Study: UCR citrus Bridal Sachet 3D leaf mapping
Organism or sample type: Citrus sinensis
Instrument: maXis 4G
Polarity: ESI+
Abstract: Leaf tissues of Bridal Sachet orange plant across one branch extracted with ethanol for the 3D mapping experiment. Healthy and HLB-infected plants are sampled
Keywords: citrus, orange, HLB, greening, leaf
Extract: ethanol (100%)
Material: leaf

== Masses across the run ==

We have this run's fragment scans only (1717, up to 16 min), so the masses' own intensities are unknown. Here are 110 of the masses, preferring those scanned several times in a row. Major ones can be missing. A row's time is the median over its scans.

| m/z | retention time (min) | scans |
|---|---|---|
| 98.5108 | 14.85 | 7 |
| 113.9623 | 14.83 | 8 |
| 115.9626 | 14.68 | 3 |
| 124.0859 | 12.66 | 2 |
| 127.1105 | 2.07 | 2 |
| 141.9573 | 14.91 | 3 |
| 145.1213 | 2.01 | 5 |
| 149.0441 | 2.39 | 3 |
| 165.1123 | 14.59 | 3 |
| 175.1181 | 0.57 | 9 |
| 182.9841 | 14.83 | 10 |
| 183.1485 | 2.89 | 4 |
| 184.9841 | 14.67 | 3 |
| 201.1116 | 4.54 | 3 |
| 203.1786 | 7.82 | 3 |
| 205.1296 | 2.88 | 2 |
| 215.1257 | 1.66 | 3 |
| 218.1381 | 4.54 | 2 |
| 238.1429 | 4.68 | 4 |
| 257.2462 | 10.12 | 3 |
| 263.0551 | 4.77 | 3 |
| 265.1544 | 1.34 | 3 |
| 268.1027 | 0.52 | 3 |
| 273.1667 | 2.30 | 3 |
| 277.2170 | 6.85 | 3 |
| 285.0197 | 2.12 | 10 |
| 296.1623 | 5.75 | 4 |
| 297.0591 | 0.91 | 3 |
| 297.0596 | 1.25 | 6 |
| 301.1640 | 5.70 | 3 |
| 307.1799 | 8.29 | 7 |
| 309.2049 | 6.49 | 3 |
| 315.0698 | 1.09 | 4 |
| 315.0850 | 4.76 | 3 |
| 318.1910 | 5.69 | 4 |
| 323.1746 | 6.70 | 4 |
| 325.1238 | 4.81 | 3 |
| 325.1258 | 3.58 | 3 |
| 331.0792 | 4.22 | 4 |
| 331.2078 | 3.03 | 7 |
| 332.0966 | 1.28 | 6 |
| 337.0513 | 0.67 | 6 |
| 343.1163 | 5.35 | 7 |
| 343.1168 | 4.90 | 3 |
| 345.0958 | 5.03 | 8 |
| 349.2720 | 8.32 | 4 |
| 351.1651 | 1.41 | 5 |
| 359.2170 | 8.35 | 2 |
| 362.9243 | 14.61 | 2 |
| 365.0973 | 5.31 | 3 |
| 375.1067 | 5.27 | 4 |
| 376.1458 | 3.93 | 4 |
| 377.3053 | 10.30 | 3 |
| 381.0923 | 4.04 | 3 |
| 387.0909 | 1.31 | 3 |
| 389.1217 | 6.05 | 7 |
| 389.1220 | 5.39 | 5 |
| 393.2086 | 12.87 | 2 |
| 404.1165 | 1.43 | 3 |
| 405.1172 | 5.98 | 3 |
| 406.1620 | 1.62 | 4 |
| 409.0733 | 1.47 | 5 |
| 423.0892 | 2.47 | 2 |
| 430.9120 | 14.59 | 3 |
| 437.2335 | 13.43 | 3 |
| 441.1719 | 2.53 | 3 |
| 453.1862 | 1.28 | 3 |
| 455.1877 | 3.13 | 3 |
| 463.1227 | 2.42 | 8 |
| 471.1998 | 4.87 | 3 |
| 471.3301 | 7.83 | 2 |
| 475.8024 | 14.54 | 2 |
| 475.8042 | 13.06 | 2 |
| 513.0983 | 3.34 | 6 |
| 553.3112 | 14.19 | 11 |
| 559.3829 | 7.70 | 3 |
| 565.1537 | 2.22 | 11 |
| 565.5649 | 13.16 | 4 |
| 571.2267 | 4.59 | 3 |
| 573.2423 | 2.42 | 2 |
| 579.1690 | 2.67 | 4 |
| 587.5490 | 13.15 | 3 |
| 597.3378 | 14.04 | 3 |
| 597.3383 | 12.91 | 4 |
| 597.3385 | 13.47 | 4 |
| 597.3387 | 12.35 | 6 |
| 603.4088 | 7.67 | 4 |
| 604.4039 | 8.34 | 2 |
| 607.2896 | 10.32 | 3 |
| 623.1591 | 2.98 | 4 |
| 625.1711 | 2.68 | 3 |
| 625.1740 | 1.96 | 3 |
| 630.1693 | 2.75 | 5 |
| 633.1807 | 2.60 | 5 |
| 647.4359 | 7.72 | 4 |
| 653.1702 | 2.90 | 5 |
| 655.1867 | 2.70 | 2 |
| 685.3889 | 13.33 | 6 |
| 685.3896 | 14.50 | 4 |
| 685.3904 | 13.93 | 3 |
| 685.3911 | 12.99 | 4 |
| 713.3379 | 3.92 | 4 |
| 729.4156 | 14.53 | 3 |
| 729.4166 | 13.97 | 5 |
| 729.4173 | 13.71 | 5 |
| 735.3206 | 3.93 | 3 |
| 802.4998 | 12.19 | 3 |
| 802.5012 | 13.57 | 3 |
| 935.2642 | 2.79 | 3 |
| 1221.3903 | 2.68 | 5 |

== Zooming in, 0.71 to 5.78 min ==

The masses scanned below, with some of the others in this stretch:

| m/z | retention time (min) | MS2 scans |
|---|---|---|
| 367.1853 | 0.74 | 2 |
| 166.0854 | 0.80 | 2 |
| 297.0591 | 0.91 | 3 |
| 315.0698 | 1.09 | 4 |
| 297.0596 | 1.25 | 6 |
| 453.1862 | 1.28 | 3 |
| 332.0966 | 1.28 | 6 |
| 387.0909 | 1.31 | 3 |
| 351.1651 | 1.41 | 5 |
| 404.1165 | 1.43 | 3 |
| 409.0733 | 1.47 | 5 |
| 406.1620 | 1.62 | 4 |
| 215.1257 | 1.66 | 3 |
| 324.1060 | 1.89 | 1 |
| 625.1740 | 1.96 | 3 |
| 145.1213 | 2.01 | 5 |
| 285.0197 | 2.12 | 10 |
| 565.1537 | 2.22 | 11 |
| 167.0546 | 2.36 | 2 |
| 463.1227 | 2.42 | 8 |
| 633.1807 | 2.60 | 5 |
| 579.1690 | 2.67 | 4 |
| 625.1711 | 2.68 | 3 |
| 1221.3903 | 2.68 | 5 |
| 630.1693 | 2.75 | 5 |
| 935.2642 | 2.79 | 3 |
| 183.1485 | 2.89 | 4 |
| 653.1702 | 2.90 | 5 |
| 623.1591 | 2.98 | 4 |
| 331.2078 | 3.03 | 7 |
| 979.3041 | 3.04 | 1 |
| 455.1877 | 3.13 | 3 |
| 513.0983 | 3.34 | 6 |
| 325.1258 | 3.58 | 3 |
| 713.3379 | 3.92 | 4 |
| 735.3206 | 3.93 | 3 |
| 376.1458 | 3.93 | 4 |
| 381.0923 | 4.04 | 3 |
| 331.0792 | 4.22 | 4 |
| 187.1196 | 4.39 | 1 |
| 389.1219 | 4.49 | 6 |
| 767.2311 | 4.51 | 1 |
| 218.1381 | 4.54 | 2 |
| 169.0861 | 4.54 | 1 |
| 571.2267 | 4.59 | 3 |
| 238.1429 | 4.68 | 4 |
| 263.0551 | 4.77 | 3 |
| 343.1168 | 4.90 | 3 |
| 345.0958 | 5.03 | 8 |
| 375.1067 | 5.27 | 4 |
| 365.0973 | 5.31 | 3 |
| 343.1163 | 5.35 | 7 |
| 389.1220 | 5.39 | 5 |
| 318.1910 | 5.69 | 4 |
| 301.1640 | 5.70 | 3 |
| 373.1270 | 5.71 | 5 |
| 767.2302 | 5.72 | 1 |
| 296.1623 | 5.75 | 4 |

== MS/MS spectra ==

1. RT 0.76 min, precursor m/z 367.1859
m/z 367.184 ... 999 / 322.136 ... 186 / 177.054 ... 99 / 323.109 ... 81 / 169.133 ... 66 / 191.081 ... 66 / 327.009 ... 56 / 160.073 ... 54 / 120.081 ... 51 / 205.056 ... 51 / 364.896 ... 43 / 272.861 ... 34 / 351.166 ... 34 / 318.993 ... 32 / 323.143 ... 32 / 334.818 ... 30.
Ion formula C18H27N2O6+; adduct and structure open. A better scan would help confirm this.

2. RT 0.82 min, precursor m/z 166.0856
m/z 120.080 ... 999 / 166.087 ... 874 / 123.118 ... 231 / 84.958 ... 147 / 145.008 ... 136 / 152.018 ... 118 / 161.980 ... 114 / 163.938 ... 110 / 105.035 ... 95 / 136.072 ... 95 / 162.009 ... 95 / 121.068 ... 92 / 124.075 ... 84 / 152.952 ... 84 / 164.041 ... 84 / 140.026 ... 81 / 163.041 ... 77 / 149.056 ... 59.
C9H12NO2+; most likely C9H11NO2 as [M+H]+. No structure assigned. Confidence 0.92.
Possible structures for C9H11NO2 [M+H]+ (probability): Phenylalanine, NC(Cc1ccccc1)C(=O)O (0.22) | 2,3,5,6-tetrahydro-1H-indole-2-carboxylic acid, O=C(O)C1CC2=CCCC=C2N1 (0.04) | none of these (0.74)
Peak assignments: 166.087 = precursor | 124.075 = C7H10NO+ | 120.080 = C8H10N+

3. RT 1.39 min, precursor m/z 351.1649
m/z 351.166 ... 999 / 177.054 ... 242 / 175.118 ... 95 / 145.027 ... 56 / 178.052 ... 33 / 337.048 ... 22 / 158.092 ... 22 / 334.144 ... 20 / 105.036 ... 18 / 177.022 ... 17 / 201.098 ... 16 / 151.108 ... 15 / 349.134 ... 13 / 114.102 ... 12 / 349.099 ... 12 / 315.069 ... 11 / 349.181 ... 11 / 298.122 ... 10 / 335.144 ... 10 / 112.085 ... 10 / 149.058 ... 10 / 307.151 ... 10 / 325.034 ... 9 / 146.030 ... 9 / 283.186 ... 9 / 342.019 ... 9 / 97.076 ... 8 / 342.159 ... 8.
C16H23N4O5+; most likely C16H22N4O5 as [M+H]+. No structure assigned. Confidence 0.90.
Possible structures for C16H22N4O5 [M+H]+ (probability): COc1cc(C=CC(=O)NC(CCCNC(=N)N)C(=O)O)ccc1O (in silico) (0.20) | COc1ccc(C=CC(=O)NC(CCCN=C(N)N)C(=O)O)cc1O (0.06) | none of these (0.74)
Peak assignments: 351.166 = precursor | 201.098 = C7H13N4O3+ | 177.054 = C10H9O3+ | 175.118 = C6H15N4O2+ | 158.092 = C6H12N3O2+ | 151.108 = C5H15N2O3+ | 145.027 = C9H5O2+ | 114.102 = C5H12N3+

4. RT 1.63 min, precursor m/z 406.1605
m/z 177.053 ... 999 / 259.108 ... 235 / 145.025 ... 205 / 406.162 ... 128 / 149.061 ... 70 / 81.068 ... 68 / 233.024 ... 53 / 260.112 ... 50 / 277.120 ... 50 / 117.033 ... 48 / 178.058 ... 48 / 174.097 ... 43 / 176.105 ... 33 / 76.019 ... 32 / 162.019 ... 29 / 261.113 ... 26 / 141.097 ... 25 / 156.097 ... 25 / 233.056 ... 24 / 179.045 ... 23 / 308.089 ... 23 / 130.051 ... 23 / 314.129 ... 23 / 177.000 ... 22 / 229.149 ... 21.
Ion formula probably C24H24NO5+. A better scan would help confirm this. Confidence 0.82.
Peak assignments: 406.162 = precursor | 277.120 = C19H17O2+ | 259.108 = C19H15O+ | 177.053 = C10H9O3+ | 117.033 = C8H5O+ | 81.068 = C6H9+

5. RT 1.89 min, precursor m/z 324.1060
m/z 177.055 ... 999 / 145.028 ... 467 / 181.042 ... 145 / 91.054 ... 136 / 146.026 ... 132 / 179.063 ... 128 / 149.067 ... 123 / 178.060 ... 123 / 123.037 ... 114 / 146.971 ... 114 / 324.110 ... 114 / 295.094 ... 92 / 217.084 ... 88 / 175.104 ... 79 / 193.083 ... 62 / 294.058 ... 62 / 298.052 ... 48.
C15H18NO7+; most likely C15H17NO7 as [M+H]+. No structure assigned. Confidence 0.91.
Possible structures for C15H17NO7 [M+H]+ (probability): COc1cc(C=CC(=O)NC(CCC(=O)O)C(=O)O)ccc1O (0.46) | none of these (0.54)
Peak assignments: 324.110 = precursor | 294.058 = C13H12NO7+ | 217.084 = C13H13O3+ | 177.055 = C10H9O3+ | 145.028 = C9H5O2+ | 91.054 = C7H7+

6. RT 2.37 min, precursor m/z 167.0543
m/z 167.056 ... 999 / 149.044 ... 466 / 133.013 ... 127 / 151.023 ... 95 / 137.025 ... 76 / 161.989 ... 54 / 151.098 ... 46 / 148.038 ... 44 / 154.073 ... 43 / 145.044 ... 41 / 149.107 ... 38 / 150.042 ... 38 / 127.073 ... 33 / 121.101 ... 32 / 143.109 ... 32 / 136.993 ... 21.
Ion formula C5H11O6+; adduct and structure open. Confidence 0.91.
Peak assignments: 167.056 = precursor | 151.023 = C4H7O6+ | 149.044 = C5H9O5+ | 133.013 = C4H5O5+

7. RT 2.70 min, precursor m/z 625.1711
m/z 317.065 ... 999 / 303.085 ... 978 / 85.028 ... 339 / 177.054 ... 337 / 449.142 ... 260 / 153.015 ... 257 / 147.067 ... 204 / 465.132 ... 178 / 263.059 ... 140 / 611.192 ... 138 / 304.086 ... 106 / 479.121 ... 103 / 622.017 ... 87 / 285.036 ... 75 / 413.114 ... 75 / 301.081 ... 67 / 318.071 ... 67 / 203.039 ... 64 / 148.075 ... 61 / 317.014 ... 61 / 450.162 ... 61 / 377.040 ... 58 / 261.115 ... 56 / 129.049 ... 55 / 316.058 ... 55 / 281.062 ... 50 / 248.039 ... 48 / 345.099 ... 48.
Ion formula probably C28H33O16+. Confidence 0.67. Likely class: Flavonoids.
Peak assignments: 479.121 = C22H23O12+ | 449.142 = C22H25O10+ | 317.065 = C16H13O7+ | 317.014 = C11H9O11+ | 303.085 = C16H15O6+ | 285.036 = C15H9O6+ | 263.059 = C6H15O11+ | 177.054 = C10H9O3+ | 85.028 = C4H5O2+

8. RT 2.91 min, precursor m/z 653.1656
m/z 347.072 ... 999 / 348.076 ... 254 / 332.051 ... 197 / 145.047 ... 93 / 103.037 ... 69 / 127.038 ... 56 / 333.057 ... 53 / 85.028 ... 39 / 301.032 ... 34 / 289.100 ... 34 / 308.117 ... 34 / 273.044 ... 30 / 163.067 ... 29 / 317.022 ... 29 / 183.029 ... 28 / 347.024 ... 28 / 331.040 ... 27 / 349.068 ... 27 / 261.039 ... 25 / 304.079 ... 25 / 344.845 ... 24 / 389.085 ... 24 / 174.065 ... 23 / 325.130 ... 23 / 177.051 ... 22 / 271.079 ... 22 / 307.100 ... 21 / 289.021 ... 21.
Ion formula C29H33O17+; adduct and structure open. Confidence 1.00.
Peak assignments: 127.038 = C6H7O3+

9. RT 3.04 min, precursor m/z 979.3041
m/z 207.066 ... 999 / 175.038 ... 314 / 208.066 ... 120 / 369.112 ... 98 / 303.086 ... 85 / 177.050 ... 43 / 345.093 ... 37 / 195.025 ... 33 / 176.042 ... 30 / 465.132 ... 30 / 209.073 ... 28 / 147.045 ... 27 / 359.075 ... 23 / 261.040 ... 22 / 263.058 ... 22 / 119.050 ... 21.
Ion formula C45H55O24+; adduct and structure open. Confidence 0.99.
Peak assignments: 369.112 = C24H17O4+ | 303.086 = C16H15O6+ | 207.066 = C11H11O4+ | 175.038 = C10H7O3+

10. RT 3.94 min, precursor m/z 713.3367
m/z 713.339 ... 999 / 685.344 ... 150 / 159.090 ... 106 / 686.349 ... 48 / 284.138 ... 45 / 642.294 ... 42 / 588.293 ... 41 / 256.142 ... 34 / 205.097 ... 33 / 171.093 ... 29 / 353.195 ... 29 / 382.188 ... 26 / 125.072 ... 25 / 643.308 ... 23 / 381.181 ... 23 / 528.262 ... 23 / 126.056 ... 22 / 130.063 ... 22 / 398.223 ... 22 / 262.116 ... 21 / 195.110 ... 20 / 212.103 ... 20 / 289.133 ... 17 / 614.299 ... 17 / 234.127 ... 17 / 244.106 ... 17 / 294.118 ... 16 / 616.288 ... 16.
C37H45N8O7+; most likely C37H44N8O7 as [M+H]+. No structure assigned. Confidence 0.92. Likely class: Carboxylic acids and derivatives.
Possible structures for C37H44N8O7 [M+H]+ (probability): CC1NC(=O)CNC(=O)CNC(=O)C(Cc2ccccc2)NC(=O)C(Cc2c[nH]c3ccccc23)NC(=O)C2CCCN2C(=O)C2CCCN2C1=O (in silico) (0.21) | none of these (0.79)
Peak assignments: 713.339 = precursor | 685.344 = C36H45N8O6+ | 642.294 = C35H40N5O7+ | 616.288 = C32H38N7O6+ | 614.299 = C34H40N5O6+ | 398.223 = C26H28N3O+ | 294.118 = C12H16N5O4+ | 289.133 = C19H17N2O+ | 284.138 = C16H18N3O2+ | 262.116 = C13H16N3O3+ | 234.127 = C17H16N+ | 212.103 = C9H14N3O3+ | 205.097 = C11H13N2O2+ | 171.093 = C11H11N2+ | 159.090 = C10H11N2+ | 130.063 = C9H8N+ | 126.056 = C6H8NO2+ | 125.072 = C6H9N2O+

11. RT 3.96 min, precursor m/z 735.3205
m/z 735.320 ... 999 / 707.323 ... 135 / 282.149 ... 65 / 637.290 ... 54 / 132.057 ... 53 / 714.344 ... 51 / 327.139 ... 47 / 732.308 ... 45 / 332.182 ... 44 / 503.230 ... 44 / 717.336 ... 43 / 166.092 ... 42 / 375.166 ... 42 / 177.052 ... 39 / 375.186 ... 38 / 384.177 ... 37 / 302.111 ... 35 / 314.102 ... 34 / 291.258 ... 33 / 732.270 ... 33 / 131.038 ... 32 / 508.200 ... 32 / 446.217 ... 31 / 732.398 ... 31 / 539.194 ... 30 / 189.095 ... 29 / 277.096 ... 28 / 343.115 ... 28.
Appears at about the same time as scan 10, and the two masses fit one molecule, C37H44N8O7, as [M+H]+ there and [M+Na]+ here. Tentatively Citrusin II, CC1NC(=O)C2CCCN2C(=O)CNC(=O)CNC(=O)C(Cc2c[nH]c3ccccc23)NC(=O)C(Cc2ccccc2)NC(=O)C2CCCN2C1=O or a related isomer (C37H44N8O7, [M+Na]+). A better scan would help confirm this. Confidence 0.51.
Peak assignments: 735.320 = precursor | 707.323 = C36H44N8NaO6+ | 291.258 = C11H31N8O+ | 189.095 = C4H14N4NaO3+

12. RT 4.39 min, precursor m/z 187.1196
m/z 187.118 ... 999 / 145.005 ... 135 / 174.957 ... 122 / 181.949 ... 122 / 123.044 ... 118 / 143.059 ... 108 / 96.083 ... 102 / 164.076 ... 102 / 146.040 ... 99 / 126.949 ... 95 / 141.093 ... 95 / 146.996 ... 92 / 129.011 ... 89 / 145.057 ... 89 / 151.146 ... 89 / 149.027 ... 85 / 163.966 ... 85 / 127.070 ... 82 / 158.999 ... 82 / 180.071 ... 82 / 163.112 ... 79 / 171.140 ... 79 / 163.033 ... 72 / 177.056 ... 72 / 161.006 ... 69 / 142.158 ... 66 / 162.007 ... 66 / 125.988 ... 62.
Ion formula probably C10H16N2Na+. Another ion of the same compound would help confirm this.

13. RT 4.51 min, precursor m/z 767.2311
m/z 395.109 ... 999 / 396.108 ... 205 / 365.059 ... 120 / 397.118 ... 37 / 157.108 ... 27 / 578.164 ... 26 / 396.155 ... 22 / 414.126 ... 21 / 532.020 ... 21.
Ion formula C40H40NaO14+; adduct and structure open. Confidence 1.00. Likely class: Flavonoids.

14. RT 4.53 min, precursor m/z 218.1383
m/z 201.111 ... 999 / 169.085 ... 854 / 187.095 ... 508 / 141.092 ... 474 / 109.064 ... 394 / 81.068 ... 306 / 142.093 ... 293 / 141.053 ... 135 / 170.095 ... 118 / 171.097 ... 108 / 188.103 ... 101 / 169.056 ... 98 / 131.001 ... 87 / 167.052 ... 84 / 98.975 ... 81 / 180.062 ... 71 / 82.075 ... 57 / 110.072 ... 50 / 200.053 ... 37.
C10H20NO4+; most likely C10H16O4 as [M+NH4]+. No structure assigned. Confidence 0.95.
Possible structures for C10H16O4 [M+NH4]+ (probability): dimethyl cyclohexane-1,1-dicarboxylate, COC(=O)C1(C(=O)OC)CCCCC1 (0.10) | dimethyl cyclohexanedicarboxylate, COC(=O)C1CCC(C(=O)OC)CC1 (0.04) | none of these (0.86)
Peak assignments: 201.111 = C10H17O4+ | 187.095 = C9H15O4+ | 169.085 = C9H13O3+ | 141.092 = C8H13O2+ | 141.053 = C7H9O3+ | 109.064 = C7H9O+

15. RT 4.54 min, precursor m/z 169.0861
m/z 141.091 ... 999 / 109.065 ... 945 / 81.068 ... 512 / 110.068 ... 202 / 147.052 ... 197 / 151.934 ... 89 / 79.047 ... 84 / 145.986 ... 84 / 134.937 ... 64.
Ion formula C9H13O3+; adduct and structure open. Confidence 1.00.
Peak assignments: 141.091 = C8H13O2+ | 109.065 = C7H9O+

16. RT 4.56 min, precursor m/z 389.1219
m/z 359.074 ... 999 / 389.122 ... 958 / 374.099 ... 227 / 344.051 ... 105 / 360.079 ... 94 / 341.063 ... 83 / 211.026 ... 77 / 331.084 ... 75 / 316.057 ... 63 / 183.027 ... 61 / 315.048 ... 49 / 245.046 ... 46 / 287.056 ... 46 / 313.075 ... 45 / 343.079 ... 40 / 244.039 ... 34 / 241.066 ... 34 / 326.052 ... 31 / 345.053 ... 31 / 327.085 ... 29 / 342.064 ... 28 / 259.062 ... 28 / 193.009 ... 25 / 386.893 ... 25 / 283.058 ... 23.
C20H21O8+; most likely C20H20O8 as [M+H]+. No structure assigned. Confidence 0.96. Likely class: Flavonoids.
Peak assignments: 389.122 = precursor | 359.074 = C18H15O8+ | 343.079 = C18H15O7+ | 341.063 = C18H13O7+ | 315.048 = C16H11O7+ | 287.056 = C15H11O6+ | 245.046 = C13H9O5+ | 183.027 = C8H7O5+

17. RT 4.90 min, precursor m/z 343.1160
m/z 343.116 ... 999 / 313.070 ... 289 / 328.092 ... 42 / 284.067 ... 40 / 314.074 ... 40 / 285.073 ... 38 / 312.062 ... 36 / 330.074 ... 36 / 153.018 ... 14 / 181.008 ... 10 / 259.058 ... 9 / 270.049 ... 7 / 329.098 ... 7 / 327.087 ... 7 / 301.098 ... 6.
C19H18O6, [M+H]+: 6-Demethoxytangeretin or an isomer (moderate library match). COc1ccc(-c2cc(=O)c3c(OC)cc(OC)c(OC)c3o2)cc1. (Flavonoids).
Peak assignments: 343.116 = precursor | 327.087 = C18H15O6+ | 313.070 = C17H13O6+ | 285.073 = C16H13O5+ | 153.018 = C7H5O4+

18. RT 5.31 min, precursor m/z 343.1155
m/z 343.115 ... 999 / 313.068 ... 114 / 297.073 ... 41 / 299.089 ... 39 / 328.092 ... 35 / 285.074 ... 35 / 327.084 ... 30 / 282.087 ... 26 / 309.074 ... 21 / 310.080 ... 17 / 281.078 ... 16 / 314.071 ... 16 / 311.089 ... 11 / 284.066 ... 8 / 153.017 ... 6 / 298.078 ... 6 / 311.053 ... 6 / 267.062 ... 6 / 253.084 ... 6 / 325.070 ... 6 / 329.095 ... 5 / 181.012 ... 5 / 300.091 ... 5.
Scutellarein tetramethyl ether, C19H18O6, [M+H]+, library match (level 2). SMILES COc1ccc(-c2cc(=O)c3c(OC)c(OC)c(OC)cc3o2)cc1. (Flavonoids).
Peak assignments: 343.115 = precursor | 327.084 = C18H15O6+ | 313.068 = C17H13O6+ | 311.089 = C18H15O5+ | 309.074 = C18H13O5+ | 299.089 = C17H15O5+ | 297.073 = C17H13O5+ | 285.074 = C16H13O5+ | 281.078 = C17H13O4+ | 267.062 = C16H11O4+ | 253.084 = C16H13O3+ | 181.012 = C8H5O5+ | 153.017 = C7H5O4+

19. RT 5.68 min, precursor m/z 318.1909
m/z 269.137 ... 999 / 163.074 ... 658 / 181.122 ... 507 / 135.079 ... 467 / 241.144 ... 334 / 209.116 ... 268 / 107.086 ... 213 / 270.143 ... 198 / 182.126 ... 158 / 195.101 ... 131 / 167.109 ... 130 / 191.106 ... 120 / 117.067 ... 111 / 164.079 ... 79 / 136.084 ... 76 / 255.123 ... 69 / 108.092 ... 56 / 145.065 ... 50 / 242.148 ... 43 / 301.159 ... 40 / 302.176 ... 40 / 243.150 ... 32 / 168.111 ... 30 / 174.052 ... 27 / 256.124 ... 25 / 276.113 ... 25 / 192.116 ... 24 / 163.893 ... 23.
C15H28NO6+; most likely C15H24O6 as [M+NH4]+. No structure assigned. Confidence 0.95.
Peak assignments: 269.137 = C14H21O5+ | 255.123 = C13H19O5+ | 241.144 = C13H21O4+ | 209.116 = C12H17O3+ | 191.106 = C12H15O2+ | 181.122 = C11H17O2+ | 163.074 = C10H11O2+ | 145.065 = C10H9O+ | 135.079 = C9H11O+ | 107.086 = C8H11+

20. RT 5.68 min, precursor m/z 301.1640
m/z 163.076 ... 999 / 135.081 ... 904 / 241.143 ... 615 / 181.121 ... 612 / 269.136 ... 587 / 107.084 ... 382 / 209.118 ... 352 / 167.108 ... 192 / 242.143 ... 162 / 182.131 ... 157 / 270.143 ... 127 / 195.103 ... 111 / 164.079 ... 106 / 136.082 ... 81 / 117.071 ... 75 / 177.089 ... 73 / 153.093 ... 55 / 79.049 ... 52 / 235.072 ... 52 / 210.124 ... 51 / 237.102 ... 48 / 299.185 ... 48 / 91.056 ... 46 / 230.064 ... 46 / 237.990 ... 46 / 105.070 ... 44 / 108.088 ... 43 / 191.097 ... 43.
Elutes with scan 19, and together they fit one molecule, C15H24O6, as [M+NH4]+ there and [M+H]+ here. The ion is then C15H25O6+.
Peak assignments: 269.136 = C14H21O5+ | 241.143 = C13H21O4+ | 209.118 = C12H17O3+ | 195.103 = C11H15O3+ | 181.121 = C11H17O2+ | 167.108 = C10H15O2+ | 163.076 = C10H11O2+ | 135.081 = C9H11O+ | 107.084 = C8H11+ | 105.070 = C8H9+

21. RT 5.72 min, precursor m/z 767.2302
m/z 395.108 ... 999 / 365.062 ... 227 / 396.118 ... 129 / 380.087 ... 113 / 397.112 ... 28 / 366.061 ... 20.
Ion formula C40H40NaO14+; adduct and structure open. Confidence 1.00. Likely class: Flavonoids.

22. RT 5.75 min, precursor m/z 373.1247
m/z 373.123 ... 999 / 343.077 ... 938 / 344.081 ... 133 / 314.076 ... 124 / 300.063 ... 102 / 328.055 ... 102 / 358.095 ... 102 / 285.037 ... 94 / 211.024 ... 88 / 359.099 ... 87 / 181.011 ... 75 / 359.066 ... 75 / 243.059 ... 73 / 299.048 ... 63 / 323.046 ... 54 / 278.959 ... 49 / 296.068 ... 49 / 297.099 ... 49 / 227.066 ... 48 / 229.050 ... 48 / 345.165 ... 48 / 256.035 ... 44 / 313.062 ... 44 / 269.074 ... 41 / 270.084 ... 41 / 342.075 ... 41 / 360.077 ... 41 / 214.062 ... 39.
Tentatively Tangeritin, COc1ccc(-c2cc(=O)c3c(OC)c(OC)c(OC)c(OC)c3o2)cc1 or a related isomer (C20H20O7, [M+H]+). A better scan would help confirm this. Confidence 0.52.
Possible structures for C20H20O7 [M+H]+ (probability): Tangeritin, COc1ccc(-c2cc(=O)c3c(OC)c(OC)c(OC)c(OC)c3o2)cc1 (0.20) | Sinensetin, COc1ccc(-c2cc(=O)c3c(OC)c(OC)c(OC)cc3o2)cc1OC (0.04) | Auranetin, COc1ccc(-c2oc3c(OC)c(OC)c(OC)cc3c(=O)c2OC)cc1 (0.03) | none of these (0.73)
Peak assignments: 373.123 = precursor | 343.077 = C18H15O7+ | 285.037 = C15H9O6+ | 229.050 = C13H9O4+ | 211.024 = C9H7O6+ | 181.011 = C8H5O5+

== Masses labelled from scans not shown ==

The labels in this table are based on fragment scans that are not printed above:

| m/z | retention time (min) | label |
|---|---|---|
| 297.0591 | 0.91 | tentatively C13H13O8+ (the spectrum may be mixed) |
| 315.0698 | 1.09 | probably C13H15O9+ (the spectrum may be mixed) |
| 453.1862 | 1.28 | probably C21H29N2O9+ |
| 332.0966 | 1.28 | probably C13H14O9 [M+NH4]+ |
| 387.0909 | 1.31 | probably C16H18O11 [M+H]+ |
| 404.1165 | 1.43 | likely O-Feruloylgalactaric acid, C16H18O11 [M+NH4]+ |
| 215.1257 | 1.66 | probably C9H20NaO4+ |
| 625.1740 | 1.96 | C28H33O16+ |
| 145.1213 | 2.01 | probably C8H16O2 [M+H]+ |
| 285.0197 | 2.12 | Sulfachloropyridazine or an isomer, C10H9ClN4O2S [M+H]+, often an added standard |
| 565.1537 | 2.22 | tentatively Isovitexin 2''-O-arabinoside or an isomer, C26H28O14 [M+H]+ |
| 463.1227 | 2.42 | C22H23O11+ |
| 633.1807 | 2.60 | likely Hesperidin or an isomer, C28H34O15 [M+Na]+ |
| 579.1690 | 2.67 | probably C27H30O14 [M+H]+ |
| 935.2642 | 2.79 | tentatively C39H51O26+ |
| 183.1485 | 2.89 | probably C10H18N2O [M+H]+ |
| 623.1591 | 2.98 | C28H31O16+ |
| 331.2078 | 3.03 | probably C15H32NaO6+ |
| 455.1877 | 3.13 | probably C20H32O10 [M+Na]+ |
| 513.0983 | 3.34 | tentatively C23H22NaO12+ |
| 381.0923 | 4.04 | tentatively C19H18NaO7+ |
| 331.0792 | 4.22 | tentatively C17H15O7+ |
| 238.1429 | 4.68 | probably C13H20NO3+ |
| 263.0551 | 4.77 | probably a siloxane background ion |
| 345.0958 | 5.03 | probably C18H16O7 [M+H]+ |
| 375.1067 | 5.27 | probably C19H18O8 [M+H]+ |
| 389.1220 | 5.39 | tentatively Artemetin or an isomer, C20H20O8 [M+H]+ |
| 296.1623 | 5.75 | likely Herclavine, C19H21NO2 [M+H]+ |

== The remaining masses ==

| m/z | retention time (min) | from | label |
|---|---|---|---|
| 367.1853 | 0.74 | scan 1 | probably C18H27N2O6+ |
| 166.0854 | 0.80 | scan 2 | probably C9H11NO2 [M+H]+ |
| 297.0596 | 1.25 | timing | probably [M+H-H2O]+ of the molecule that gives 332.0966 (C13H14O9) |
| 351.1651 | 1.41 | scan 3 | probably C16H22N4O5 [M+H]+ |
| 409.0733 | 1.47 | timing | probably [M+Na]+ of the molecule that gives 404.1165 (likely O-Feruloylgalactaric acid) |
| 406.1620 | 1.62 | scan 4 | tentatively C24H24NO5+ |
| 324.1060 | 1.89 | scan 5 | probably C15H17NO7 [M+H]+ |
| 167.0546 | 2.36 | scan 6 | C5H11O6+ |
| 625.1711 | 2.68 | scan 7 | tentatively C28H33O16+ |
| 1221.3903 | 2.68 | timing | probably [2M+H]+ of the molecule that gives 633.1807 (likely Hesperidin or an isomer) |
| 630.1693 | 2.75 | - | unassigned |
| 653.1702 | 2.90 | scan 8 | C29H33O17+ |
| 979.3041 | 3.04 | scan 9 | C45H55O24+ |
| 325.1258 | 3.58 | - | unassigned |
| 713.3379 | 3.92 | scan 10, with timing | probably [M+H]+ of the molecule that gives 735.3206 (tentatively Citrusin II or an isomer) |
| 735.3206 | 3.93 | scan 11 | tentatively Citrusin II or an isomer, C37H44N8O7 [M+Na]+ |
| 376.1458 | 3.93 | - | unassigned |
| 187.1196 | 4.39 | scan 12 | tentatively C10H16N2Na+ |
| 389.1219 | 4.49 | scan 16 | probably C20H20O8 [M+H]+ |
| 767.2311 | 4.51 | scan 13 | C40H40NaO14+ |
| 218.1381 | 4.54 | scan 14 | probably C10H16O4 [M+NH4]+ |
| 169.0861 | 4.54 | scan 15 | C9H13O3+ |
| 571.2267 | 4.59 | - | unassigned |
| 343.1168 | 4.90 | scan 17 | tentatively 6-Demethoxytangeretin or an isomer, C19H18O6 [M+H]+ |
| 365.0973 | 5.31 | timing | probably [M+Na]+ of the molecule that gives 343.1163 (putatively Scutellarein tetramethyl ether) |
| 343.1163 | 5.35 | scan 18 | putatively Scutellarein tetramethyl ether, C19H18O6 [M+H]+ |
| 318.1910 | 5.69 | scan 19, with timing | probably [M+NH4]+ of the molecule that gives 301.1640 (C15H24O6) |
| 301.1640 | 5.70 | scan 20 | probably C15H24O6 [M+H]+ |
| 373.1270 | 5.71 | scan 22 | tentatively Tangeritin or an isomer, C20H20O7 [M+H]+ |
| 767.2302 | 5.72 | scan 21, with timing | probably [2M+Na]+ of the molecule that gives 373.1270 (tentatively Tangeritin or an isomer) |

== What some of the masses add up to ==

- At 1.28 min, 2 masses probably come from one molecule, C13H14O9: 332.0966 [M+NH4]+ and 297.0596 [M+H-H2O]+.
- At 1.43 min, 2 masses probably come from one molecule, likely O-Feruloylgalactaric acid (C16H18O11): 404.1165 [M+NH4]+ and 409.0733 [M+Na]+.
- At 2.60 min, 2 masses probably come from one molecule, likely Hesperidin or an isomer (C28H34O15): 633.1807 [M+Na]+ and 1221.3903 [2M+H]+.
- At 3.93 min, 2 masses probably come from one molecule, tentatively Citrusin II or an isomer (C37H44N8O7): 735.3206 [M+Na]+ and 713.3379 [M+H]+.
- At 5.35 min, 2 masses probably come from one molecule, putatively Scutellarein tetramethyl ether (C19H18O6): 343.1163 [M+H]+ and 365.0973 [M+Na]+.
- At 5.70 min, 2 masses probably come from one molecule, C15H24O6: 301.1640 [M+H]+ and 318.1910 [M+NH4]+.
- At 5.71 min, 2 masses probably come from one molecule, tentatively Tangeritin or an isomer (C20H20O7): 373.1270 [M+H]+ and 767.2302 [2M+Na]+.